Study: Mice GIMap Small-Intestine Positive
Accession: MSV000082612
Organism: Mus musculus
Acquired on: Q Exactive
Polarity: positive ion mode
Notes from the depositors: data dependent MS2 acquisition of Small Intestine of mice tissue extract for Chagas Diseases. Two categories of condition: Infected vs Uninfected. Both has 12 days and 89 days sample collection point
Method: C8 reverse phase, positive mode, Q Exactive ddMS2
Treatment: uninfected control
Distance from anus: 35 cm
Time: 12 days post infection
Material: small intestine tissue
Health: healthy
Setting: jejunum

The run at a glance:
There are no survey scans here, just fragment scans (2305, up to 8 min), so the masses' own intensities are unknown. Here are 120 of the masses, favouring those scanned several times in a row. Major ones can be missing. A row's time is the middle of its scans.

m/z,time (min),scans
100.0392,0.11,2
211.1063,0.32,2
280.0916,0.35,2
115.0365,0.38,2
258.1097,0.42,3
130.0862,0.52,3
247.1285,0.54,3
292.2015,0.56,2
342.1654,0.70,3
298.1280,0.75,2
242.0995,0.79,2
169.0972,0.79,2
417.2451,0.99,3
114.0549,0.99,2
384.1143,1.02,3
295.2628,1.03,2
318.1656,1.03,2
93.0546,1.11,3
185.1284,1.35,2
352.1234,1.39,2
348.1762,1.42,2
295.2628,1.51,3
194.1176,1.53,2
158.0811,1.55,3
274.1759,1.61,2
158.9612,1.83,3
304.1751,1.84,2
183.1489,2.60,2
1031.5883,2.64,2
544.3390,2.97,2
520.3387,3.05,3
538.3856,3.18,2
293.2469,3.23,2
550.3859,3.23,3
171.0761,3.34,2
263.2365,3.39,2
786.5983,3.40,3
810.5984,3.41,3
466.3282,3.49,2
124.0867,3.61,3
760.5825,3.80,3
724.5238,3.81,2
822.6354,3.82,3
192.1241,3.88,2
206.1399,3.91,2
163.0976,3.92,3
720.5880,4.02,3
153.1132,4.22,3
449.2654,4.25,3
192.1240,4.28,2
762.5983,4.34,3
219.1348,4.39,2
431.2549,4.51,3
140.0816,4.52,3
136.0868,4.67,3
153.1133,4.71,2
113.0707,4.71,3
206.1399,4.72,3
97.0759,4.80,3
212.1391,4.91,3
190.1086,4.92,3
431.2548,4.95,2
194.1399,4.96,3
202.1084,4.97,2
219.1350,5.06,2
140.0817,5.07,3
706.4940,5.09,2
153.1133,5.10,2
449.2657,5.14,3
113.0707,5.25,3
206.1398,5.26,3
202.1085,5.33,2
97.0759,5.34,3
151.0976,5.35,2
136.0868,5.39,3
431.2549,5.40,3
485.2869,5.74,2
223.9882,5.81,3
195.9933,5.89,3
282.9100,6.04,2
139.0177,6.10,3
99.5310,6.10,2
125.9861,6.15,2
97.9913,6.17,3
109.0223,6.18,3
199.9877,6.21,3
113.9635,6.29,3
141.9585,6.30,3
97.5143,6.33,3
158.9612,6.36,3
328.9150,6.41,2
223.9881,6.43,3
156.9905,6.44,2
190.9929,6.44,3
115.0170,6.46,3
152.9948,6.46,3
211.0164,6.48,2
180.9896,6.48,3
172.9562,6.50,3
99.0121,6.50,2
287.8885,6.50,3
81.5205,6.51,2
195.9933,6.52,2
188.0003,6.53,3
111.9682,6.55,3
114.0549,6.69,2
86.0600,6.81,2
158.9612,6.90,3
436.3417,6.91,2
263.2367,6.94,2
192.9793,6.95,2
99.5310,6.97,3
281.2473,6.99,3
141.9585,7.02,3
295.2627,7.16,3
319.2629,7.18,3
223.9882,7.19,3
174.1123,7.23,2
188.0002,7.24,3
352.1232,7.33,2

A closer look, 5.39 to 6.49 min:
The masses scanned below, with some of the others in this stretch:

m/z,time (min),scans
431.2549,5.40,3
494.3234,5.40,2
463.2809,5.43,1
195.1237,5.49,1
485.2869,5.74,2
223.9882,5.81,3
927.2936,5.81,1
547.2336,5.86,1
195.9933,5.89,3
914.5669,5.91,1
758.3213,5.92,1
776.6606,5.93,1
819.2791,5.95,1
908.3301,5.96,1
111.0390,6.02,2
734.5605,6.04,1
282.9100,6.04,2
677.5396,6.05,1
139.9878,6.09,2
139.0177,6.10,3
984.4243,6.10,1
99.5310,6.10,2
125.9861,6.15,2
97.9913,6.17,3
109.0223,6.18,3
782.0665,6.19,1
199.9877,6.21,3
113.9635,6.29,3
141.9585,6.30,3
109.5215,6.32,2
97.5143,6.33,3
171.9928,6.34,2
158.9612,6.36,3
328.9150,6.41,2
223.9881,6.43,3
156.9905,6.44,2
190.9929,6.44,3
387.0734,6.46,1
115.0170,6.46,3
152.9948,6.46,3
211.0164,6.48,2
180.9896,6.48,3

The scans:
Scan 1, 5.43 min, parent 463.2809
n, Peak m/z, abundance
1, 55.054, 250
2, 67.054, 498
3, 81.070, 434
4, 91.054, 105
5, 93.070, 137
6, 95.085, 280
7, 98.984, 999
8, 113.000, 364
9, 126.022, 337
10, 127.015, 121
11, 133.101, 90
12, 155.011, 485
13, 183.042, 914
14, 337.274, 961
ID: Tentatively CCCCCC=CCC=CCCCCCCCC(=O)OCC(O)COP(=O)(O)OCC or a related isomer (C23H43O7P, [M+H]+). Confidence 0.59. Likely class: Glycerophospholipids.
Assigned peaks: 337.274: C21H37O3+; 183.042: C5H12O5P+; 155.011: C3H8O5P+; 133.101: C10H13+; 127.015: C2H8O4P+; 113.000: CH6O4P+; 98.984: H4O4P+; 95.085: C7H11+; 93.070: C7H9+; 91.054: C7H7+; 81.070: C6H9+; 67.054: C5H7+; 55.054: C4H7+

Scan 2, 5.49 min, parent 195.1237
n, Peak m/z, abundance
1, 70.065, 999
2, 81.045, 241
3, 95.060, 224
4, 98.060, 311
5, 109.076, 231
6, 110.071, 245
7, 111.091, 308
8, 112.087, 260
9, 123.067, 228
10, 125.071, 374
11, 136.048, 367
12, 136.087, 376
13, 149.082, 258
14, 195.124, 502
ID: Ion formula C9H15N4O+; adduct and structure open. Another ion of the same compound would help confirm this. Confidence 0.98.
Assigned peaks: 195.124: C9H15N4O+ (precursor); 149.082: C7H9N4+ loss of C2H6O; 136.087: C7H10N3+ loss of C2H5NO; 125.071: C6H9N2O+ loss of C3H6N2; 123.067: C5H7N4+ loss of C4H8O; 112.087: C5H10N3+ loss of C4H5NO; 111.091: C6H11N2+ loss of C3H4N2O; 110.071: C5H8N3+ loss of C4H7NO; 109.076: C6H9N2+ loss of C3H6N2O; 98.060: C5H8NO+ loss of C4H7N3; 95.060: C5H7N2+; 81.045: C4H5N2+; 70.065: C4H8N+

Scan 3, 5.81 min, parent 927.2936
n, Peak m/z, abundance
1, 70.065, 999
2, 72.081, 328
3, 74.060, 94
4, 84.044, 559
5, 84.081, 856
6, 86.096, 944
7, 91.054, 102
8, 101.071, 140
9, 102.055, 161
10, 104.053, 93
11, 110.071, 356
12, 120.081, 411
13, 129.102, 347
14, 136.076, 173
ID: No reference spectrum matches. Formula: undetermined. By mass alone: 136.076 C8H10NO+, 129.102 C6H13N2O+, 120.081 C8H10N+, 110.071 C5H8N3+, 102.055 C4H8NO2+, 101.071 C4H9N2O+, 91.054 C7H7+, 86.096 C5H12N+, 84.081 C5H10N+, 84.044 C4H6NO+, 74.060 C3H8NO+, 72.081 C4H10N+, 70.065 C4H8N+. Often a marker: 136.076 (tyrosine immonium), 120.081 (phenylalanine immonium), 110.071 (histidine immonium); isomers are possible.

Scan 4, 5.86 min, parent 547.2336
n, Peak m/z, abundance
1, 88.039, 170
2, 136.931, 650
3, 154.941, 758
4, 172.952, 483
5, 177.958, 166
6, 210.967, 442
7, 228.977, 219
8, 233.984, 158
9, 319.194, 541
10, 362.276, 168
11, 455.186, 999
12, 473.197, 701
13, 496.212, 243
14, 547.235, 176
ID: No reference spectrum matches. Formula: undetermined. By mass alone: 88.039 C3H6NO2+.

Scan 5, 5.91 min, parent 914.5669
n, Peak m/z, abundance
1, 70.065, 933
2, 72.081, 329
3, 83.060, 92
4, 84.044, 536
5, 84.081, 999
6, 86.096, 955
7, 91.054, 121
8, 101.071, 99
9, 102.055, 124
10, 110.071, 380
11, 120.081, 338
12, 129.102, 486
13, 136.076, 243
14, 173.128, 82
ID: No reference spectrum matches. Formula: undetermined. By mass alone: 173.128 C8H17N2O2+, 136.076 C8H10NO+, 129.102 C6H13N2O+, 120.081 C8H10N+, 110.071 C5H8N3+, 102.055 C4H8NO2+, 101.071 C4H9N2O+, 91.054 C7H7+, 86.096 C5H12N+, 84.081 C5H10N+, 84.044 C4H6NO+, 83.060 C4H7N2+, 72.081 C4H10N+, 70.065 C4H8N+. Often a marker: 136.076 (tyrosine immonium), 120.081 (phenylalanine immonium), 110.071 (histidine immonium); isomers are possible.

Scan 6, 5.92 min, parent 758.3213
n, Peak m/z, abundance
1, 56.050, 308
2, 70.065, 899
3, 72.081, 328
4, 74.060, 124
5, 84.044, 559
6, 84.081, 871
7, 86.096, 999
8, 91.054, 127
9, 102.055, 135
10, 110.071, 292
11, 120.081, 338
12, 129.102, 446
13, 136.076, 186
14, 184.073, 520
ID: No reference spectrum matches. Formula: undetermined. By mass alone: 136.076 C8H10NO+, 129.102 C6H13N2O+, 120.081 C8H10N+, 110.071 C5H8N3+, 102.055 C4H8NO2+, 91.054 C7H7+, 86.096 C5H12N+, 84.081 C5H10N+, 84.044 C4H6NO+, 74.060 C3H8NO+, 72.081 C4H10N+, 70.065 C4H8N+, 56.050 C3H6N+. Often a marker: 136.076 (tyrosine immonium), 120.081 (phenylalanine immonium), 110.071 (histidine immonium); isomers are possible.

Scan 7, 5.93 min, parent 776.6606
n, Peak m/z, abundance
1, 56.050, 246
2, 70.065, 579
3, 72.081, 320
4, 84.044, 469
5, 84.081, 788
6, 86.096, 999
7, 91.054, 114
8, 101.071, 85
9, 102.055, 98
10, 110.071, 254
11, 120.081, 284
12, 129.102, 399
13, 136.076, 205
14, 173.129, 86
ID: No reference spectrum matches. Formula: undetermined. By mass alone: 173.129 C8H17N2O2+, 136.076 C8H10NO+, 129.102 C6H13N2O+, 120.081 C8H10N+, 110.071 C5H8N3+, 102.055 C4H8NO2+, 101.071 C4H9N2O+, 91.054 C7H7+, 86.096 C5H12N+, 84.081 C5H10N+, 84.044 C4H6NO+, 72.081 C4H10N+, 70.065 C4H8N+, 56.050 C3H6N+. Often a marker: 136.076 (tyrosine immonium), 120.081 (phenylalanine immonium), 110.071 (histidine immonium); isomers are possible.

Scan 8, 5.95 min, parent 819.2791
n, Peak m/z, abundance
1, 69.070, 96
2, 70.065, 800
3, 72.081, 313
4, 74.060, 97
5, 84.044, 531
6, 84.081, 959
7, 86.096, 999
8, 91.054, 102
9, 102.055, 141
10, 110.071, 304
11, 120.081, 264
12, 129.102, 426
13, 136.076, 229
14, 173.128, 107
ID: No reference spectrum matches. Formula: undetermined. By mass alone: 173.128 C8H17N2O2+, 136.076 C8H10NO+, 129.102 C6H13N2O+, 120.081 C8H10N+, 110.071 C5H8N3+, 102.055 C4H8NO2+, 91.054 C7H7+, 86.096 C5H12N+, 84.081 C5H10N+, 84.044 C4H6NO+, 74.060 C3H8NO+, 72.081 C4H10N+, 70.065 C4H8N+, 69.070 C5H9+. Often a marker: 136.076 (tyrosine immonium), 120.081 (phenylalanine immonium), 110.071 (histidine immonium); isomers are possible.

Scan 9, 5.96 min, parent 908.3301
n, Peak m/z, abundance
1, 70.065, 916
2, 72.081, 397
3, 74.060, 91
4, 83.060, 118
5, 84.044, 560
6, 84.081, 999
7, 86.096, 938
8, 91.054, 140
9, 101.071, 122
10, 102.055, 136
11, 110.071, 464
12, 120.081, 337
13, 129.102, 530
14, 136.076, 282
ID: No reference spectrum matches. Formula: undetermined. By mass alone: 136.076 C8H10NO+, 129.102 C6H13N2O+, 120.081 C8H10N+, 110.071 C5H8N3+, 102.055 C4H8NO2+, 101.071 C4H9N2O+, 91.054 C7H7+, 86.096 C5H12N+, 84.081 C5H10N+, 84.044 C4H6NO+, 83.060 C4H7N2+, 74.060 C3H8NO+, 72.081 C4H10N+, 70.065 C4H8N+. Often a marker: 136.076 (tyrosine immonium), 120.081 (phenylalanine immonium), 110.071 (histidine immonium); isomers are possible.

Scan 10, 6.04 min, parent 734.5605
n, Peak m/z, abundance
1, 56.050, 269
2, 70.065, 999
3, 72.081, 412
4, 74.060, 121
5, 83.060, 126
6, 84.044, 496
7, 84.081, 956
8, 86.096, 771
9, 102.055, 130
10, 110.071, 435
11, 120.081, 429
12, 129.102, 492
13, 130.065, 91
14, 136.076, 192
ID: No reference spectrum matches. Tentative formulas, best first: C49H72N3O2+ 0.16. By mass alone: 136.076 C8H10NO+, 130.065 C9H8N+, 129.102 C6H13N2O+, 120.081 C8H10N+, 110.071 C5H8N3+, 102.055 C4H8NO2+, 86.096 C5H12N+, 84.081 C5H10N+, 84.044 C4H6NO+, 83.060 C4H7N2+, 74.060 C3H8NO+, 72.081 C4H10N+, 70.065 C4H8N+, 56.050 C3H6N+. Often a marker: 136.076 (tyrosine immonium), 120.081 (phenylalanine immonium), 110.071 (histidine immonium); isomers are possible.

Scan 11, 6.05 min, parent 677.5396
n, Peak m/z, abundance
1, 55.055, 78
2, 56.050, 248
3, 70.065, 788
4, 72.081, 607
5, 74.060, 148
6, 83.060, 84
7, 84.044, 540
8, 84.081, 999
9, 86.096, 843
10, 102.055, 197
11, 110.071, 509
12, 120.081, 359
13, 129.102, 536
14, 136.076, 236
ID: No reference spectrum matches. Formula: undetermined. By mass alone: 136.076 C8H10NO+, 129.102 C6H13N2O+, 120.081 C8H10N+, 110.071 C5H8N3+, 102.055 C4H8NO2+, 86.096 C5H12N+, 84.081 C5H10N+, 84.044 C4H6NO+, 83.060 C4H7N2+, 74.060 C3H8NO+, 72.081 C4H10N+, 70.065 C4H8N+, 56.050 C3H6N+, 55.055 C4H7+. Often a marker: 136.076 (tyrosine immonium), 120.081 (phenylalanine immonium), 110.071 (histidine immonium); isomers are possible.

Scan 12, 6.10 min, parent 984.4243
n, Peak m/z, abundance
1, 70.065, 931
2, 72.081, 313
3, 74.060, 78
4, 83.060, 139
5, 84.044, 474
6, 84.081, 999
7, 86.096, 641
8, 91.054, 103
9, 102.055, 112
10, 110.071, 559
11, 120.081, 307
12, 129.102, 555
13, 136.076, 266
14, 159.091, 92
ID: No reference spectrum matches. Formula: undetermined. By mass alone: 159.091 C10H11N2+, 136.076 C8H10NO+, 129.102 C6H13N2O+, 120.081 C8H10N+, 110.071 C5H8N3+, 102.055 C4H8NO2+, 91.054 C7H7+, 86.096 C5H12N+, 84.081 C5H10N+, 84.044 C4H6NO+, 83.060 C4H7N2+, 74.060 C3H8NO+, 72.081 C4H10N+, 70.065 C4H8N+. Often a marker: 136.076 (tyrosine immonium), 120.081 (phenylalanine immonium), 110.071 (histidine immonium); isomers are possible.

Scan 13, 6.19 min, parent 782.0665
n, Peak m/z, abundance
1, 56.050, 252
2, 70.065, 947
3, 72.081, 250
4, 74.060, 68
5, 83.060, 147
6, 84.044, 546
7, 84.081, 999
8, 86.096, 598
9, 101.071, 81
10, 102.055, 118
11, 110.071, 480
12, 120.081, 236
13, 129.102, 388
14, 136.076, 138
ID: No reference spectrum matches. Formula: undetermined. By mass alone: 136.076 C8H10NO+, 129.102 C6H13N2O+, 120.081 C8H10N+, 110.071 C5H8N3+, 102.055 C4H8NO2+, 101.071 C4H9N2O+, 86.096 C5H12N+, 84.081 C5H10N+, 84.044 C4H6NO+, 83.060 C4H7N2+, 74.060 C3H8NO+, 72.081 C4H10N+, 70.065 C4H8N+, 56.050 C3H6N+. Often a marker: 120.081 (phenylalanine immonium), 110.071 (histidine immonium), 86.096 (leucine or isoleucine immonium); isomers are possible.

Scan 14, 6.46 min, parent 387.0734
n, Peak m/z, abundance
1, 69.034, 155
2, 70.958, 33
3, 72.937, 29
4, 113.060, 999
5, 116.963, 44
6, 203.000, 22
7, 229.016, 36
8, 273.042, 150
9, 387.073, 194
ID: Best formula C16H18O9S as [M+H]+; not identified further.
Assigned peaks: 387.073: C16H19O9S+ (precursor); 273.042: C11H13O6S+; 116.963: C3HO3S+; 113.060: C6H9O2+; 69.034: C4H5O+

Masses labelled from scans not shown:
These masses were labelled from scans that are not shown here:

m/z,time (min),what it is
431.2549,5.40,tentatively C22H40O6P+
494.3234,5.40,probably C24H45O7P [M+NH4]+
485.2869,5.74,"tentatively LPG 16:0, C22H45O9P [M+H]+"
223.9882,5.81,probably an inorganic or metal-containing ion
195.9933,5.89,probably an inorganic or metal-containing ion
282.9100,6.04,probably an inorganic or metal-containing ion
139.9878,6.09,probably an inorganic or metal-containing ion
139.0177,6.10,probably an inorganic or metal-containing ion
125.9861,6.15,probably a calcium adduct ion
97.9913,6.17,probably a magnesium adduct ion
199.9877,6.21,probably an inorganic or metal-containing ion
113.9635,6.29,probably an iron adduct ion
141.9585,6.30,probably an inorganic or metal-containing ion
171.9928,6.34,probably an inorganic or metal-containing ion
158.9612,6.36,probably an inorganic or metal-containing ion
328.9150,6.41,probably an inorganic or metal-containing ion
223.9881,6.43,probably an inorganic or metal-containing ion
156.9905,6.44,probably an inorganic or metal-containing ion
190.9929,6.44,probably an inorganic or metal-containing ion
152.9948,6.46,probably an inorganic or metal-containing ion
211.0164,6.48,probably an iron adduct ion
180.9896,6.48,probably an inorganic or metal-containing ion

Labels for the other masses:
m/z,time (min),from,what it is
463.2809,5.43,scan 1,"tentatively CCCCCC=CCC=CCCCCCCCC(=O)OCC(O)COP(=O)(O)OCC or an isomer, C23H43O7P [M+H]+"
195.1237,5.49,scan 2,probably C9H15N4O+
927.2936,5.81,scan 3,not assigned
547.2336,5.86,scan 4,not assigned
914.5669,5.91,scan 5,not assigned
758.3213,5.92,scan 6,not assigned
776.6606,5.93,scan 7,not assigned
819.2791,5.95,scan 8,not assigned
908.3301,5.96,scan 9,not assigned
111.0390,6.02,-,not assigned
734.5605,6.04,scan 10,not assigned
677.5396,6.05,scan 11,not assigned
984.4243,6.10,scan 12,not assigned
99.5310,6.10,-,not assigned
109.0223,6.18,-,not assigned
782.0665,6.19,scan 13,not assigned
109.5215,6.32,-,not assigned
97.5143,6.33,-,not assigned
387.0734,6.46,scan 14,probably C16H18O9S [M+H]+
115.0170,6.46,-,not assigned